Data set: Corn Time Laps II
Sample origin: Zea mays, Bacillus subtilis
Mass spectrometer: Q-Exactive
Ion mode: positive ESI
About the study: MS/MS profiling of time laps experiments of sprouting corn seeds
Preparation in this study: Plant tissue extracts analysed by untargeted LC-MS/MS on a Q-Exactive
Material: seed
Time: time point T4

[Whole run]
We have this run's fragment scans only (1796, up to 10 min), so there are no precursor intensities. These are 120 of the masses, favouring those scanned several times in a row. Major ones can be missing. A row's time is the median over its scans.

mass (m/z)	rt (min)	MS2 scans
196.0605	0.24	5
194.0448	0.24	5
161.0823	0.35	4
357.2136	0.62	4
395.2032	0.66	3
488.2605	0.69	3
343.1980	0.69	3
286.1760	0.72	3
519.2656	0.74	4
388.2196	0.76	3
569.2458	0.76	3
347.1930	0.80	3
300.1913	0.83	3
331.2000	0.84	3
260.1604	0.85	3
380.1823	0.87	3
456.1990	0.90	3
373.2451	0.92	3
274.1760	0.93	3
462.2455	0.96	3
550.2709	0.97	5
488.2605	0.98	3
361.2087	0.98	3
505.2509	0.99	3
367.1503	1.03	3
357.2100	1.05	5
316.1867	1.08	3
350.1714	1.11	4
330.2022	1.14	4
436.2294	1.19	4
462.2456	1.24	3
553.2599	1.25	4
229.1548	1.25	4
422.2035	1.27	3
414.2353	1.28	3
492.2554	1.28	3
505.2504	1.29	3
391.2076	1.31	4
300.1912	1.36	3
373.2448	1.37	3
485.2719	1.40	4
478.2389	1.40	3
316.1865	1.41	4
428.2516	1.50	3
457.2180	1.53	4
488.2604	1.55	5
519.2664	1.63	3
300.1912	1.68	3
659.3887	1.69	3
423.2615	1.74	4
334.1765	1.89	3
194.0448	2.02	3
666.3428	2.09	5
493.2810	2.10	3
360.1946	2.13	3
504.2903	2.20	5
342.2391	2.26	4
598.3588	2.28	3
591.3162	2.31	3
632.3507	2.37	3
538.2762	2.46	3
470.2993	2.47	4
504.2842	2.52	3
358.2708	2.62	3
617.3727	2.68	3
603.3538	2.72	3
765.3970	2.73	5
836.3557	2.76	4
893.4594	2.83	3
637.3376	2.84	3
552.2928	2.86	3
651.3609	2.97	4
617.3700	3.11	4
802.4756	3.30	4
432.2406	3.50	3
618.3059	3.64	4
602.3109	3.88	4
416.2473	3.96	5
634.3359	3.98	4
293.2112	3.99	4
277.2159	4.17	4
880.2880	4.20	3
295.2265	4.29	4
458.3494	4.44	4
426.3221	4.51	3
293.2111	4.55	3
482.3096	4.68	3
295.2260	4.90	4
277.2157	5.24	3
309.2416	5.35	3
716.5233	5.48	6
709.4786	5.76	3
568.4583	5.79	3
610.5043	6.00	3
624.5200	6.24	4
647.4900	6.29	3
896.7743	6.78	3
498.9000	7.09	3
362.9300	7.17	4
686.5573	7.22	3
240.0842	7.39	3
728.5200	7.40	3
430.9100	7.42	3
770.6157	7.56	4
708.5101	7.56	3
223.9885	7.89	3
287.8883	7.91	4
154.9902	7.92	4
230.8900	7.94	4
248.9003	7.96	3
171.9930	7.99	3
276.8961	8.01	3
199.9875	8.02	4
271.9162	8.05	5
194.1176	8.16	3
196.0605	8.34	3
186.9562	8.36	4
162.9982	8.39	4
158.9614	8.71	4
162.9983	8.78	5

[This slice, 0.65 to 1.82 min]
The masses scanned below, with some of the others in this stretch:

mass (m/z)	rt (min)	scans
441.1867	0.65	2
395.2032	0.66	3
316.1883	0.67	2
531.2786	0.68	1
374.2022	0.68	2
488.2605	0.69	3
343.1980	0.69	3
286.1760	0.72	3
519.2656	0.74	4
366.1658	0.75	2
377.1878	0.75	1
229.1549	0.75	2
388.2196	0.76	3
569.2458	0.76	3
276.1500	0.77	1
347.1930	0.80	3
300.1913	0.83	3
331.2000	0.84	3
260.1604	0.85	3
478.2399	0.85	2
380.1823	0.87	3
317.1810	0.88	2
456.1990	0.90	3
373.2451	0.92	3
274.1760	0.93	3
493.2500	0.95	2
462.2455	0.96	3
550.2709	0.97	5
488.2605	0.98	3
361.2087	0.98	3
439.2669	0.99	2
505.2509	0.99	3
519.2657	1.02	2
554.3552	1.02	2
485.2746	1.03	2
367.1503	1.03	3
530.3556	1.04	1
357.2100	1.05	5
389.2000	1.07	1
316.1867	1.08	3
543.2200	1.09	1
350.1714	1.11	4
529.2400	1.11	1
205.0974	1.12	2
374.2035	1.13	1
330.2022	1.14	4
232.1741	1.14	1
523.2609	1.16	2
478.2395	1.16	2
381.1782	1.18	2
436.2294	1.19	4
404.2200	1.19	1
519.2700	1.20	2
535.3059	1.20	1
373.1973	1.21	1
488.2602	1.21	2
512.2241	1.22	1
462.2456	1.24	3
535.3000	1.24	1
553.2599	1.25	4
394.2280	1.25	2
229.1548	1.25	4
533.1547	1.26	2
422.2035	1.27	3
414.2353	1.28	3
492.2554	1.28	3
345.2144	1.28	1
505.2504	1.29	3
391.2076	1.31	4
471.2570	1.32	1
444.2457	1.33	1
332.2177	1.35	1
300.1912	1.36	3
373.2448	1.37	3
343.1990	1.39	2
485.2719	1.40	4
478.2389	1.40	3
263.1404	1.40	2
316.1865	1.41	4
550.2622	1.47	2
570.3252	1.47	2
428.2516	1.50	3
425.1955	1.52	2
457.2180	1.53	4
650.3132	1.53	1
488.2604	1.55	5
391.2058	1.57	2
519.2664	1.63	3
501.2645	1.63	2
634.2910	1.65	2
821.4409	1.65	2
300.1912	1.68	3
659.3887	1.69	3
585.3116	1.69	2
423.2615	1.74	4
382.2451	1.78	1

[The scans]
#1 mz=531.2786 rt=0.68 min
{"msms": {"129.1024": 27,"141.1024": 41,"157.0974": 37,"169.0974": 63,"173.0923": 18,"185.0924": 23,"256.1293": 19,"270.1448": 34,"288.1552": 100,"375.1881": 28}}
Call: Low-mass fragments fit 173.0923 C7H13N2O3+, 169.0974 C8H13N2O2+, 157.0974 C7H13N2O2+, 141.1024 C7H13N2O+, 129.1024 C6H13N2O+. Tentative formulas, best first: C25H40N4NaO7+, score 0.09.

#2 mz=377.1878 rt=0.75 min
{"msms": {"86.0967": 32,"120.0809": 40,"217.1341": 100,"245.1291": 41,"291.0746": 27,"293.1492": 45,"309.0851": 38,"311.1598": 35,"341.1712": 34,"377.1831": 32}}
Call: Low-mass fragments fit 120.0809 C8H10N+, 86.0967 C5H12N+. Often a marker: 120.0809 (phenylalanine immonium), 86.0967 (leucine or isoleucine immonium); isomers are possible.

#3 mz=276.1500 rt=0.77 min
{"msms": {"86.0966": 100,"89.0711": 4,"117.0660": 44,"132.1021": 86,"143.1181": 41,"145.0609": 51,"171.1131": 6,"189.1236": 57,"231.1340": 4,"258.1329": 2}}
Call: Low-mass fragments fit 143.1181 C7H15N2O+, 117.0660 C4H9N2O2+, 86.0966 C5H12N+. Often a marker: 86.0966 (leucine or isoleucine immonium); isomers are possible.

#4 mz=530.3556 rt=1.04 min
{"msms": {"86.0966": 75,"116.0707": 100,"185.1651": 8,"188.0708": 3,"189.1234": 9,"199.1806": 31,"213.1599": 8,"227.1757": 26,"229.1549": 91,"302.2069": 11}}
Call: Low-mass fragments fit 116.0707 C5H10NO2+, 86.0966 C5H12N+. Often a marker: 86.0966 (leucine or isoleucine immonium); isomers are possible.

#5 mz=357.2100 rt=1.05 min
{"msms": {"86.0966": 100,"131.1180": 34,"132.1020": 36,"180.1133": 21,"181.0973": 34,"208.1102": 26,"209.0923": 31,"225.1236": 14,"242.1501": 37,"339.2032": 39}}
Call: Low-mass fragments fit 86.0966 C5H12N+. Often a marker: 86.0966 (leucine or isoleucine immonium); isomers are possible.

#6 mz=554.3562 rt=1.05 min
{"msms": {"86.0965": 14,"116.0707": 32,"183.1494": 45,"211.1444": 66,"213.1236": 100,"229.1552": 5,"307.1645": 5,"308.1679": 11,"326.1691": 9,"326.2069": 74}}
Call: Best ion formula, uncertain: C27H48N5O7+.
Fragment ions: 86.0965: C5H12N+; 116.0707: C5H10NO2+; 183.1494: C10H19N2O+; 211.1444: C11H19N2O2+; 213.1236: C10H17N2O3+; 229.1552: C11H21N2O3+; 307.1645: C16H23N2O4+; 326.2069: C16H28N3O4+

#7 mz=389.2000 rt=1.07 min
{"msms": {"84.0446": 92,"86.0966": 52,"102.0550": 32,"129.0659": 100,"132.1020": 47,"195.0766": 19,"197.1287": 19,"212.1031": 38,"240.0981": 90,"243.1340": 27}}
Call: Low-mass fragments fit 129.0659 C5H9N2O2+, 102.0550 C4H8NO2+, 86.0966 C5H12N+, 84.0446 C4H6NO+. Often a marker: 86.0966 (leucine or isoleucine immonium), 84.0446 (glutamate or glutamine fragment); isomers are possible. Tentative formulas, best first: C14H30N4NaO7+, score 0.09.

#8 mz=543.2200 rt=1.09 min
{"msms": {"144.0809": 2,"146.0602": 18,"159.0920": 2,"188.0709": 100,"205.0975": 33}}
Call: Tentative formulas, best first: C24H35N2O12+, score 0.20.

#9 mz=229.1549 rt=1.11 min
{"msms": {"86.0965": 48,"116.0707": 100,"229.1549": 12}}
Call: C11H21N2O3+; most likely C11H20N2O3 as [M+H]+. No structure assigned. Likely class: Carboxylic acids and derivatives.
Fragment ions: 86.0965: C5H12N+ (loss of C6H9NO3); 116.0707: C5H10NO2+ (loss of C6H11NO); 229.1549: C11H21N2O3+ (precursor)
Candidates for C11H20N2O3 [M+H]+, with the chance of each: 29% H-Ile-Pro-OH, CCC(C)C(N)C(=O)N1CCCC1C(=O)O; 17% Leucylproline, CC(C)CC(N)C(=O)N1CCCC1C(=O)O; 54% none of these

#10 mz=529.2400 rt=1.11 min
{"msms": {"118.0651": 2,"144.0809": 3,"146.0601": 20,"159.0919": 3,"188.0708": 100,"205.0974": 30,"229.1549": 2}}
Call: Tentative formulas, best first: C24H37N2O11+, score 0.34.

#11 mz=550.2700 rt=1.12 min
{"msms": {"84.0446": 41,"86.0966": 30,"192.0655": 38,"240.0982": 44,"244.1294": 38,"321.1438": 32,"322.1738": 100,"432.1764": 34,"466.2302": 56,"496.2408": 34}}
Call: Best ion formula, uncertain: C22H40N5O11+. A better scan would help confirm this.
Fragment ions: 84.0446: C4H6NO+; 86.0966: C5H12N+; 192.0655: C10H10NO3+; 240.0982: C10H14N3O4+; 244.1294: C10H18N3O4+; 432.1764: C21H26N3O7+; 496.2408: C22H34N5O8+ (loss of 3 H2O)

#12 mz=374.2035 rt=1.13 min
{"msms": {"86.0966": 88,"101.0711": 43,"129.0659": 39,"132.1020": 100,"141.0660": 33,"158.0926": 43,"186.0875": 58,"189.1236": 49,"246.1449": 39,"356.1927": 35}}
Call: Mass differences fit H2O to 356.1927. Tentative formulas, best first: C15H28N5O6+, score 0.54. The first would be C15H27N5O6 as [M+H]+. Under C15H28N5O6+: peaks explained: 356.1927 C15H26N5O5+, 246.1449 C10H20N3O4+, 189.1236 C8H17N2O3+, 186.0875 C7H12N3O3+, 158.0926 C6H12N3O2+, 141.0660 C6H9N2O2+, 132.1020 C6H14NO2+, 129.0659 C5H9N2O2+, 101.0711 C4H9N2O+, 86.0966 C5H12N+.

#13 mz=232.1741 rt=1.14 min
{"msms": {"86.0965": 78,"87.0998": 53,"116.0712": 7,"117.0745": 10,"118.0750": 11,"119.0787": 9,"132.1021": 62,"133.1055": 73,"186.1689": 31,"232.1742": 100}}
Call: Ion formula C11H23N2O3+; adduct and structure open. The selected precursor is its M+1 isotope peak.

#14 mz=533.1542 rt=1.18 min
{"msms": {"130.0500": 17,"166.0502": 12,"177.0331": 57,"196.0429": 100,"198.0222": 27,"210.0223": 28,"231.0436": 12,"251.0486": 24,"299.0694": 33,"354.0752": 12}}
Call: C20H29N4O11S+; most likely C20H28N4O11S as [M+H]+. No structure assigned. Likely class: Carboxylic acids and derivatives.
Fragment ions: 130.0500: C5H8NO3+; 166.0502: C8H8NO3+; 196.0429: C9H10NO2S+; 198.0222: C8H8NO3S+; 210.0223: C9H8NO3S+; 299.0694: C12H15N2O5S+; 354.0752: C14H16N3O6S+ (loss of C6H13NO5)

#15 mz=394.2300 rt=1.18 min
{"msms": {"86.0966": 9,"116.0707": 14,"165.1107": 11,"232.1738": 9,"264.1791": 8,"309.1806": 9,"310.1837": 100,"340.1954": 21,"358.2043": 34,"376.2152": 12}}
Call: Low-mass fragments fit 116.0707 C5H10NO2+, 86.0966 C5H12N+.

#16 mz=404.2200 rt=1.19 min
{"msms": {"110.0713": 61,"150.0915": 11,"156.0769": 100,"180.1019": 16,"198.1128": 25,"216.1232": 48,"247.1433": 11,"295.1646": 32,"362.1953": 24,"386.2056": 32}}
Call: Low-mass fragments fit 150.0915 C9H12NO+. Tentative formulas, best first: C21H30N3O5+, score 0.14.

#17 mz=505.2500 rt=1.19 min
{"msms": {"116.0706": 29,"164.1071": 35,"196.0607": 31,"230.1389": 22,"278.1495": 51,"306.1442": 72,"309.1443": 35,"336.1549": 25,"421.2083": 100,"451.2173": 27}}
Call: Best ion formula, uncertain: C21H37N4O10+.
Fragment ions: 116.0706: C5H10NO2+; 164.1071: C10H14NO+; 196.0607: C9H10NO4+; 230.1389: C11H20NO4+; 278.1495: C14H20N3O3+; 309.1443: C15H21N2O5+ (loss of C6H16N2O5); 451.2173: C21H31N4O7+ (loss of 3 H2O)

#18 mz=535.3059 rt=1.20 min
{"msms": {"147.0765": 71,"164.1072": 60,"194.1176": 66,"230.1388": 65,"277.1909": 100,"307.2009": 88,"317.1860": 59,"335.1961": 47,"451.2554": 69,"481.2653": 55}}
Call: Low-mass fragments fit 164.1072 C10H14NO+, 147.0765 C5H11N2O3+.

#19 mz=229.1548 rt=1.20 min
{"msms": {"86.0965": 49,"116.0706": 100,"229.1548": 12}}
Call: C11H21N2O3+; most likely C11H20N2O3 as [M+H]+. No structure assigned. Likely class: Carboxylic acids and derivatives.
Fragment ions: 86.0965: C5H12N+ (loss of C6H9NO3); 116.0706: C5H10NO2+ (loss of C6H11NO); 229.1548: C11H21N2O3+ (precursor)
Candidates for C11H20N2O3 [M+H]+, with the chance of each: 29% H-Ile-Pro-OH, CCC(C)C(N)C(=O)N1CCCC1C(=O)O; 17% Leucylproline, CC(C)CC(N)C(=O)N1CCCC1C(=O)O; 54% none of these

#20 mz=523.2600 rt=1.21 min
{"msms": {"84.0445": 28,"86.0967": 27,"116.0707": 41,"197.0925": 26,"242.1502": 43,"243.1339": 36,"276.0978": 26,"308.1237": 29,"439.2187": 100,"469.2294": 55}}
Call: Best ion formula, uncertain: C21H39N4O11+.
Fragment ions: 84.0445: C4H6NO+; 86.0967: C5H12N+; 116.0707: C5H10NO2+; 197.0925: C9H13N2O3+; 242.1502: C11H20N3O3+; 243.1339: C11H19N2O4+; 276.0978: C13H14N3O4+; 469.2294: C21H33N4O8+ (loss of 3 H2O)

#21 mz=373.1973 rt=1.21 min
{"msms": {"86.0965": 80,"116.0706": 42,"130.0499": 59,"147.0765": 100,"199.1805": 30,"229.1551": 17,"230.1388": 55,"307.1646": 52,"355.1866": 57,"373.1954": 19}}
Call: Best ion formula, uncertain: C17H29N2O7+. A better scan would help confirm this.
Fragment ions: 86.0965: C5H12N+; 116.0706: C5H10NO2+; 130.0499: C5H8NO3+; 147.0765: C5H11N2O3+; 199.1805: C11H23N2O+ (loss of C6H6O6); 229.1551: C11H21N2O3+ (loss of C6H8O4); 230.1388: C11H20NO4+ (loss of C6H9NO3); 307.1646: C16H23N2O4+; 355.1866: C17H27N2O6+ (loss of H2O); 373.1954: C17H29N2O7+ (precursor)

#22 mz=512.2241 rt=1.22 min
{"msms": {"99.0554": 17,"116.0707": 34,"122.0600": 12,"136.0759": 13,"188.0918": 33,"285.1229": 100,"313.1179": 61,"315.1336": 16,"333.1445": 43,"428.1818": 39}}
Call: C23H34N3O10+; most likely C23H33N3O10 as [M+H]+. No structure assigned.
Fragment ions: 99.0554: C4H7N2O+; 116.0707: C5H10NO2+; 122.0600: C7H8NO+; 136.0759: C8H10NO+; 188.0918: C8H14NO4+; 285.1229: C16H17N2O3+; 315.1336: C17H19N2O4+ (loss of C6H15NO6); 333.1445: C17H21N2O5+ (loss of C6H13NO5); 428.1818: C22H26N3O6+
Candidates for C23H33N3O10 [M+H]+, with the chance of each: 13% CC(NCC(=O)C(O)C(O)C(O)CO)C(=O)NC(Cc1ccc(O)cc1)C(=O)N1CCCC1C(=O)O (in silico); 87% none of these

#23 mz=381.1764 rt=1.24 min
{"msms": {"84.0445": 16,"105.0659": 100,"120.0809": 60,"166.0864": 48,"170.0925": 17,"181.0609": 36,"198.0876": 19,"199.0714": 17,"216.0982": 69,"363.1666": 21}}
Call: [M+H]+ of C17H24N4O6; probably Ser-Gln-Phe, NC(=O)CCC(NC(=O)C(N)CO)C(=O)NC(Cc1ccccc1)C(=O)O or a near isomer. Likely class: Polypeptides.
Fragment ions: 84.0445: C4H6NO+; 105.0659: C3H9N2O2+; 120.0809: C8H10N+; 166.0864: C9H12NO2+; 170.0925: C7H12N3O2+; 181.0609: C8H9N2O3+; 198.0876: C8H12N3O3+ (loss of C9H13NO3); 199.0714: C8H11N2O4+ (loss of C9H14N2O2); 216.0982: C8H14N3O4+ (loss of C9H11NO2); 363.1666: C17H23N4O5+ (loss of H2O)

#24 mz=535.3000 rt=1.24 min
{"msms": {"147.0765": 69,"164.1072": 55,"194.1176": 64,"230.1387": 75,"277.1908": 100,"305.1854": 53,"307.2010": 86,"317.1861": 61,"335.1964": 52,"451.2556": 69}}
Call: Low-mass fragments fit 164.1072 C10H14NO+, 147.0765 C5H11N2O3+. Tentative formulas, best first: C28H43N2O8+, score 0.09.

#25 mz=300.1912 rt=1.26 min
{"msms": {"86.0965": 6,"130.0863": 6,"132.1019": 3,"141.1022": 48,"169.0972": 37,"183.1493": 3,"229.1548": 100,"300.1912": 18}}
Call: [M+H]+ of C14H25N3O4; a weak lead is Ala-Pro-Ile, CCC(C)C(NC(=O)C1CCCN1C(=O)C(C)N)C(=O)O or something close to it.
Fragment ions: 86.0965: C5H12N+; 130.0863: C6H12NO2+ (loss of C8H14N2O2); 141.1022: C7H13N2O+ (loss of C7H13NO3); 169.0972: C8H13N2O2+ (loss of C6H13NO2); 229.1548: C11H21N2O3+ (loss of C3H5NO); 300.1912: C14H26N3O4+ (precursor)
Candidates for C14H25N3O4 [M+H]+, with the chance of each: 39% Ala-Pro-Ile, CCC(C)C(NC(=O)C1CCCN1C(=O)C(C)N)C(=O)O; 18% Ala-Pro-Leu, CC(C)CC(NC(=O)C1CCCN1C(=O)C(C)N)C(=O)O; 43% none of these

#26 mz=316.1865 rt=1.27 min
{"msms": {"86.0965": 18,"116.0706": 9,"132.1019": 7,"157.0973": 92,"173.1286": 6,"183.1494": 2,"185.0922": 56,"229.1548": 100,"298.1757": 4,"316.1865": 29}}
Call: C14H26N3O5+; most likely C14H25N3O5 as [M+H]+. No structure assigned.
Fragment ions: 86.0965: C5H12N+; 116.0706: C5H10NO2+; 132.1019: C6H14NO2+ (loss of C8H12N2O3); 157.0973: C7H13N2O2+ (loss of C7H13NO3); 173.1286: C8H17N2O2+ (loss of C6H9NO3); 185.0922: C8H13N2O3+ (loss of C6H13NO2); 229.1548: C11H21N2O3+ (loss of C3H5NO2); 298.1757: C14H24N3O4+ (loss of H2O); 316.1865: C14H26N3O5+ (precursor)

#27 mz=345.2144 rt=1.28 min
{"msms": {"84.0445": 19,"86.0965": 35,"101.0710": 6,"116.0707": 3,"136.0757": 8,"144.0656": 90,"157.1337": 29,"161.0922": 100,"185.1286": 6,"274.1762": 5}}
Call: C15H29N4O5+; most likely C15H28N4O5 as [M+H]+. No structure assigned. Likely class: Polypeptides.
Fragment ions: 84.0445: C4H6NO+; 86.0965: C5H12N+; 101.0710: C4H9N2O+; 136.0757: C8H10NO+; 144.0656: C6H10NO3+; 157.1337: C8H17N2O+ (loss of C7H12N2O4); 161.0922: C6H13N2O3+ (loss of C9H16N2O2); 185.1286: C9H17N2O2+ (loss of C6H12N2O3); 274.1762: C12H24N3O4+ (loss of C3H5NO)

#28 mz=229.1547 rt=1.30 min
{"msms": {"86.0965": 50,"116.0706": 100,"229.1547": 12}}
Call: C11H21N2O3+; most likely C11H20N2O3 as [M+H]+. No structure assigned.
Fragment ions: 86.0965: C5H12N+ (loss of C6H9NO3); 116.0706: C5H10NO2+ (loss of C6H11NO); 229.1547: C11H21N2O3+ (precursor)
Candidates for C11H20N2O3 [M+H]+, with the chance of each: 29% H-Ile-Pro-OH, CCC(C)C(N)C(=O)N1CCCC1C(=O)O; 17% Leucylproline, CC(C)CC(N)C(=O)N1CCCC1C(=O)O; 54% none of these

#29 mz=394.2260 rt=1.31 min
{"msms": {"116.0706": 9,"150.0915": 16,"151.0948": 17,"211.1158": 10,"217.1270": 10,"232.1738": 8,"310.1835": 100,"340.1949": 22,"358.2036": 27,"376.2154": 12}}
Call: Mass differences fit H2O to 376.2154, 2 H2O to 358.2036, 3 H2O to 340.1949. Low-mass fragments fit 150.0915 C9H12NO+, 116.0706 C5H10NO2+. Tentative formulas, best first: C18H36NO6S+, score 0.45.

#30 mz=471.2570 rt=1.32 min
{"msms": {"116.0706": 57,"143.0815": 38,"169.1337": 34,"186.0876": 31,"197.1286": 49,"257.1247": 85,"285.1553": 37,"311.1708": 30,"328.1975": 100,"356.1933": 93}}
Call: Best ion formula, uncertain: C20H35N6O7+.
Fragment ions: 116.0706: C5H10NO2+; 143.0815: C6H11N2O2+; 169.1337: C9H17N2O+; 186.0876: C7H12N3O3+; 197.1286: C10H17N2O2+; 257.1247: C10H17N4O4+; 285.1553: C12H21N4O4+ (loss of C8H14N2O3); 311.1708: C14H23N4O4+ (loss of C6H12N2O3); 328.1975: C14H26N5O4+ (loss of C6H9NO3); 356.1933: C15H26N5O5+ (loss of C5H9NO2)

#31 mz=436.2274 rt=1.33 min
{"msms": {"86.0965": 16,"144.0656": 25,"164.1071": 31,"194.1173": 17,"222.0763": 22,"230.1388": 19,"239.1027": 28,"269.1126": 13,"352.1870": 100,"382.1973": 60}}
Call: C18H34N3O9+; most likely C18H33N3O9 as [M+H]+. No structure assigned.
Fragment ions: 86.0965: C5H12N+; 144.0656: C6H10NO3+; 164.1071: C10H14NO+; 194.1173: C11H16NO2+; 222.0763: C11H12NO4+; 230.1388: C11H20NO4+; 239.1027: C11H15N2O4+; 352.1870: C17H26N3O5+; 382.1973: C18H28N3O6+ (loss of 3 H2O)

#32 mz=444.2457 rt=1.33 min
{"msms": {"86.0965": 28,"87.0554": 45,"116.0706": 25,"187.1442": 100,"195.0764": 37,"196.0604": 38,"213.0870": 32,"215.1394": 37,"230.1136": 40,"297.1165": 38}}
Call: Best ion formula, uncertain: C19H34N5O7+.
Fragment ions: 86.0965: C5H12N+; 87.0554: C3H7N2O+; 116.0706: C5H10NO2+; 187.1442: C9H19N2O2+; 195.0764: C9H11N2O3+; 196.0604: C9H10NO4+; 213.0870: C9H13N2O4+; 215.1394: C10H19N2O3+; 230.1136: C9H16N3O4+

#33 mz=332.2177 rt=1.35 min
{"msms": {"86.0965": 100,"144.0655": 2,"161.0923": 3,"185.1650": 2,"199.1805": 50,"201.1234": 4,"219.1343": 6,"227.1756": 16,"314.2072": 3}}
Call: C15H30N3O5+; most likely C15H29N3O5 as [M+H]+. No structure assigned. Likely class: Polypeptides.
Fragment ions: 86.0965: C5H12N+; 199.1805: C11H23N2O+ (loss of C4H7NO4); 219.1343: C9H19N2O4+ (loss of C6H11NO); 227.1756: C12H23N2O2+ (loss of C3H7NO3)
Candidates for C15H29N3O5 [M+H]+, with the chance of each: 9% Ile-Ile-Ser, CCC(C)C(N)C(=O)NC(C(=O)NC(CO)C(=O)O)C(C)CC; 8% Ile-Leu-Ser, CCC(C)C(N)C(=O)NC(CC(C)C)C(=O)NC(CO)C(=O)O; 7% Leu-Ile-Ser, CCC(C)C(NC(=O)C(N)CC(C)C)C(=O)NC(CO)C(=O)O; 5% Leu-Leu-Ser, CC(C)CC(N)C(=O)NC(CC(C)C)C(=O)NC(CO)C(=O)O; 71% none of these

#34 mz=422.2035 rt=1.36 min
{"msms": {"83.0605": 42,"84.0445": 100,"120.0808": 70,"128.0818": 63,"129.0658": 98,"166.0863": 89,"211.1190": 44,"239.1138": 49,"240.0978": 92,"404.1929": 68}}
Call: [M+H]+ of C19H27N5O6; probably Gln-Gln-Phe, NC(=O)CCC(N)C(=O)NC(CCC(N)=O)C(=O)NC(Cc1ccccc1)C(=O)O or a near isomer.
Fragment ions: 83.0605: C4H7N2+; 84.0445: C4H6NO+; 120.0808: C8H10N+; 128.0818: C5H10N3O+; 129.0658: C5H9N2O2+; 166.0863: C9H12NO2+; 211.1190: C9H15N4O2+; 239.1138: C10H15N4O3+ (loss of C9H13NO3); 240.0978: C10H14N3O4+ (loss of C9H14N2O2); 404.1929: C19H26N5O5+ (loss of H2O)

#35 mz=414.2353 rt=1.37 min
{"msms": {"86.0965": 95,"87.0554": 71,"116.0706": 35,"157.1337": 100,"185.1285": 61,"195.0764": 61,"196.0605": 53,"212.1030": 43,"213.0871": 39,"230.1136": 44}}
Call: C18H32N5O6+; most likely C18H31N5O6 as [M+H]+. No structure assigned.
Fragment ions: 86.0965: C5H12N+; 87.0554: C3H7N2O+; 116.0706: C5H10NO2+; 157.1337: C8H17N2O+; 185.1285: C9H17N2O2+; 195.0764: C9H11N2O3+; 196.0605: C9H10NO4+; 212.1030: C9H14N3O3+; 213.0871: C9H13N2O4+; 230.1136: C9H16N3O4+ (loss of C9H16N2O2)

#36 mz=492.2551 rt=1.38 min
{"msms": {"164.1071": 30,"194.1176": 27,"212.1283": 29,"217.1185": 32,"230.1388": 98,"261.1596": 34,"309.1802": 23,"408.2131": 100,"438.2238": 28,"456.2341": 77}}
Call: Best ion formula, uncertain: C21H38N3O10+.
Fragment ions: 164.1071: C10H14NO+; 194.1176: C11H16NO2+; 212.1283: C11H18NO3+; 217.1185: C9H17N2O4+; 230.1388: C11H20NO4+; 261.1596: C15H21N2O2+; 309.1802: C16H25N2O4+ (loss of C5H13NO6); 408.2131: C20H30N3O6+; 438.2238: C21H32N3O7+ (loss of 3 H2O); 456.2341: C21H34N3O8+ (loss of 2 H2O)

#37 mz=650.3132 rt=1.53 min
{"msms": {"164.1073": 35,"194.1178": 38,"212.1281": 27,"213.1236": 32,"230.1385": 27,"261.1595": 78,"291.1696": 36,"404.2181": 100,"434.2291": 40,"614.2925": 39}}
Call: Mass differences fit 2 H2O to 614.2925. Low-mass fragments fit 164.1073 C10H14NO+. Tentative formulas, best first: C28H48N3O14+, score 0.46.

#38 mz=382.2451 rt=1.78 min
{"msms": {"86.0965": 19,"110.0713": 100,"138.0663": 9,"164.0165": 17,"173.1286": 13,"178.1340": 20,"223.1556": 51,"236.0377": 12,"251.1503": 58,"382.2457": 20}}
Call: C18H32N5O4+; most likely C18H31N5O4 as [M+H]+. No structure assigned. Likely class: Polypeptides.
Fragment ions: 86.0965: C5H12N+; 110.0713: C5H8N3+; 138.0663: C6H8N3O+; 173.1286: C8H17N2O2+; 178.1340: C10H16N3+; 223.1556: C11H19N4O+ (loss of C7H13NO3); 251.1503: C12H19N4O2+ (loss of C6H13NO2); 382.2457: C18H32N5O4+ (precursor)
Candidates for C18H31N5O4 [M+H]+, with the chance of each: 16% CC(C)CC(NC(=O)C(CC(C)C)NC(=O)C(N)Cc1cnc[nH]1)C(=O)O; 8% CCC(C)C(NC(=O)C(CC(C)C)NC(=O)C(N)Cc1cnc[nH]1)C(=O)O; 8% CCC(C)C(NC(=O)C(NC(=O)C(N)Cc1cnc[nH]1)C(C)CC)C(=O)O; 6% CCC(C)C(NC(=O)C(N)Cc1cnc[nH]1)C(=O)NC(CC(C)C)C(=O)O; 62% none of these

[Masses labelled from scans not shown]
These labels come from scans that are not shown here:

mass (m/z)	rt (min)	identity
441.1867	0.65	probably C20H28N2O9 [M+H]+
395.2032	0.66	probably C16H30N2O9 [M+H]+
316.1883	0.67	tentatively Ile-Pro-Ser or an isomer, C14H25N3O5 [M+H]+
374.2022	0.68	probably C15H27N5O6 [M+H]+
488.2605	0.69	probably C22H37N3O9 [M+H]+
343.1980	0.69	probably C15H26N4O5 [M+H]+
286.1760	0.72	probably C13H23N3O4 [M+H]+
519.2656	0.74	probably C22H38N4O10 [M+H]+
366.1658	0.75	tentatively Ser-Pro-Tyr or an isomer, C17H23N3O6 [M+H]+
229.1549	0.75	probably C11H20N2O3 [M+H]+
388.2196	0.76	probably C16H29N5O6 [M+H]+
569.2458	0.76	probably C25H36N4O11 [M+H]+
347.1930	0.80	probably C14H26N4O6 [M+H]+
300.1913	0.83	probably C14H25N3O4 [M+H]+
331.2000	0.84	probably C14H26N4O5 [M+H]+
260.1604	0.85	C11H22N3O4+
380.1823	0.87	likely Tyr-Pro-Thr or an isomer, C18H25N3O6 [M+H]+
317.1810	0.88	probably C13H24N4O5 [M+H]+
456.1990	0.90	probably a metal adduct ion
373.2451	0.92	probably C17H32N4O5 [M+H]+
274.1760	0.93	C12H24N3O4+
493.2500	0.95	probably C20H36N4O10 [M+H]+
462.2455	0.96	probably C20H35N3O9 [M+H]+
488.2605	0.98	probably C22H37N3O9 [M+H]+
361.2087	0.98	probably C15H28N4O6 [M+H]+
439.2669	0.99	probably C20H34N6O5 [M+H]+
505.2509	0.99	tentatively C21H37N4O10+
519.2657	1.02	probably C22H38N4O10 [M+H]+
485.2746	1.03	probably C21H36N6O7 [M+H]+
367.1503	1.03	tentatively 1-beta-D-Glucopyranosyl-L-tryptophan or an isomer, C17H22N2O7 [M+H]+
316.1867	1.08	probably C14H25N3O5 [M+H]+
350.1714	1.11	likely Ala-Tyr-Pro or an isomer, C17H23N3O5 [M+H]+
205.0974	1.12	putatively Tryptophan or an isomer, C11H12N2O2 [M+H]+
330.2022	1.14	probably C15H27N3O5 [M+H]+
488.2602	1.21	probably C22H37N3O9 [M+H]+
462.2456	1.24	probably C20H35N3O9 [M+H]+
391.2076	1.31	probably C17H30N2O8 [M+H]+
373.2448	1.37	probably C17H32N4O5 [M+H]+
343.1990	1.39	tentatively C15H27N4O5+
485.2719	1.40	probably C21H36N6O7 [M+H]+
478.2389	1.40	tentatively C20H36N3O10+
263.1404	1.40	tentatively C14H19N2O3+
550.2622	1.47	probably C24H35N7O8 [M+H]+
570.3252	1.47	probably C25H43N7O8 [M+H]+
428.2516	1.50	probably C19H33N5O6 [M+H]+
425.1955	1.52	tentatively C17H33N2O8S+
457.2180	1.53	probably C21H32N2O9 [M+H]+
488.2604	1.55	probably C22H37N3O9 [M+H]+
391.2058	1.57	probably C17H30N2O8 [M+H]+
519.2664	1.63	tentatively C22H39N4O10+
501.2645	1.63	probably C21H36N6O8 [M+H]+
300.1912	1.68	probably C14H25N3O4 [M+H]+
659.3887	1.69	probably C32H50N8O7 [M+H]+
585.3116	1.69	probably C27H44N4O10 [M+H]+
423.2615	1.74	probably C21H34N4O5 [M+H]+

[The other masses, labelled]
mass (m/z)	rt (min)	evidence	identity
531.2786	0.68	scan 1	no label
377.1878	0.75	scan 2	no label
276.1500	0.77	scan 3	no label
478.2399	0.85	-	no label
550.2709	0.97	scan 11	tentatively C22H40N5O11+
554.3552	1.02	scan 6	tentatively C27H48N5O7+
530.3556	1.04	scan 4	no label
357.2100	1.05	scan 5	no label
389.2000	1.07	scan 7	no label
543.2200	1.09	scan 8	no label
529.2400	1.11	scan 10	no label
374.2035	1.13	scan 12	no label
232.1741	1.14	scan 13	perhaps an isotope peak of C11H23N2O3+
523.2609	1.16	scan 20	tentatively C21H39N4O11+
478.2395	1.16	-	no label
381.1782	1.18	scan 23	likely Ser-Gln-Phe or an isomer, C17H24N4O6 [M+H]+
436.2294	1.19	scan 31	probably C18H33N3O9 [M+H]+
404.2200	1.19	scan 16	no label
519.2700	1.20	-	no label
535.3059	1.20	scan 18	no label
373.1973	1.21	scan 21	tentatively C17H29N2O7+
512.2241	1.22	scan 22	probably C23H33N3O10 [M+H]+
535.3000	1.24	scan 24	no label
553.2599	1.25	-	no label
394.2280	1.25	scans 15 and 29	no label
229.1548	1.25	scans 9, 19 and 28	probably C11H20N2O3 [M+H]+
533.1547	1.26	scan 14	probably C20H28N4O11S [M+H]+
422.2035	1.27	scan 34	likely Gln-Gln-Phe or an isomer, C19H27N5O6 [M+H]+
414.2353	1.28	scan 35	probably C18H31N5O6 [M+H]+
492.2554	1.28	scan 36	tentatively C21H38N3O10+
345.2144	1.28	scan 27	probably C15H28N4O5 [M+H]+
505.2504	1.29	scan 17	tentatively C21H37N4O10+
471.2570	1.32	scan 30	tentatively C20H35N6O7+
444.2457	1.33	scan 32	tentatively C19H34N5O7+
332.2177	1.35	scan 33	probably C15H29N3O5 [M+H]+
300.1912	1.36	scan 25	tentatively Ala-Pro-Ile or an isomer, C14H25N3O4 [M+H]+
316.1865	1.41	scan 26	probably C14H25N3O5 [M+H]+
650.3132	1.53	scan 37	no label
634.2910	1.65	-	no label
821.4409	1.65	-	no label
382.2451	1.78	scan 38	probably C18H31N5O4 [M+H]+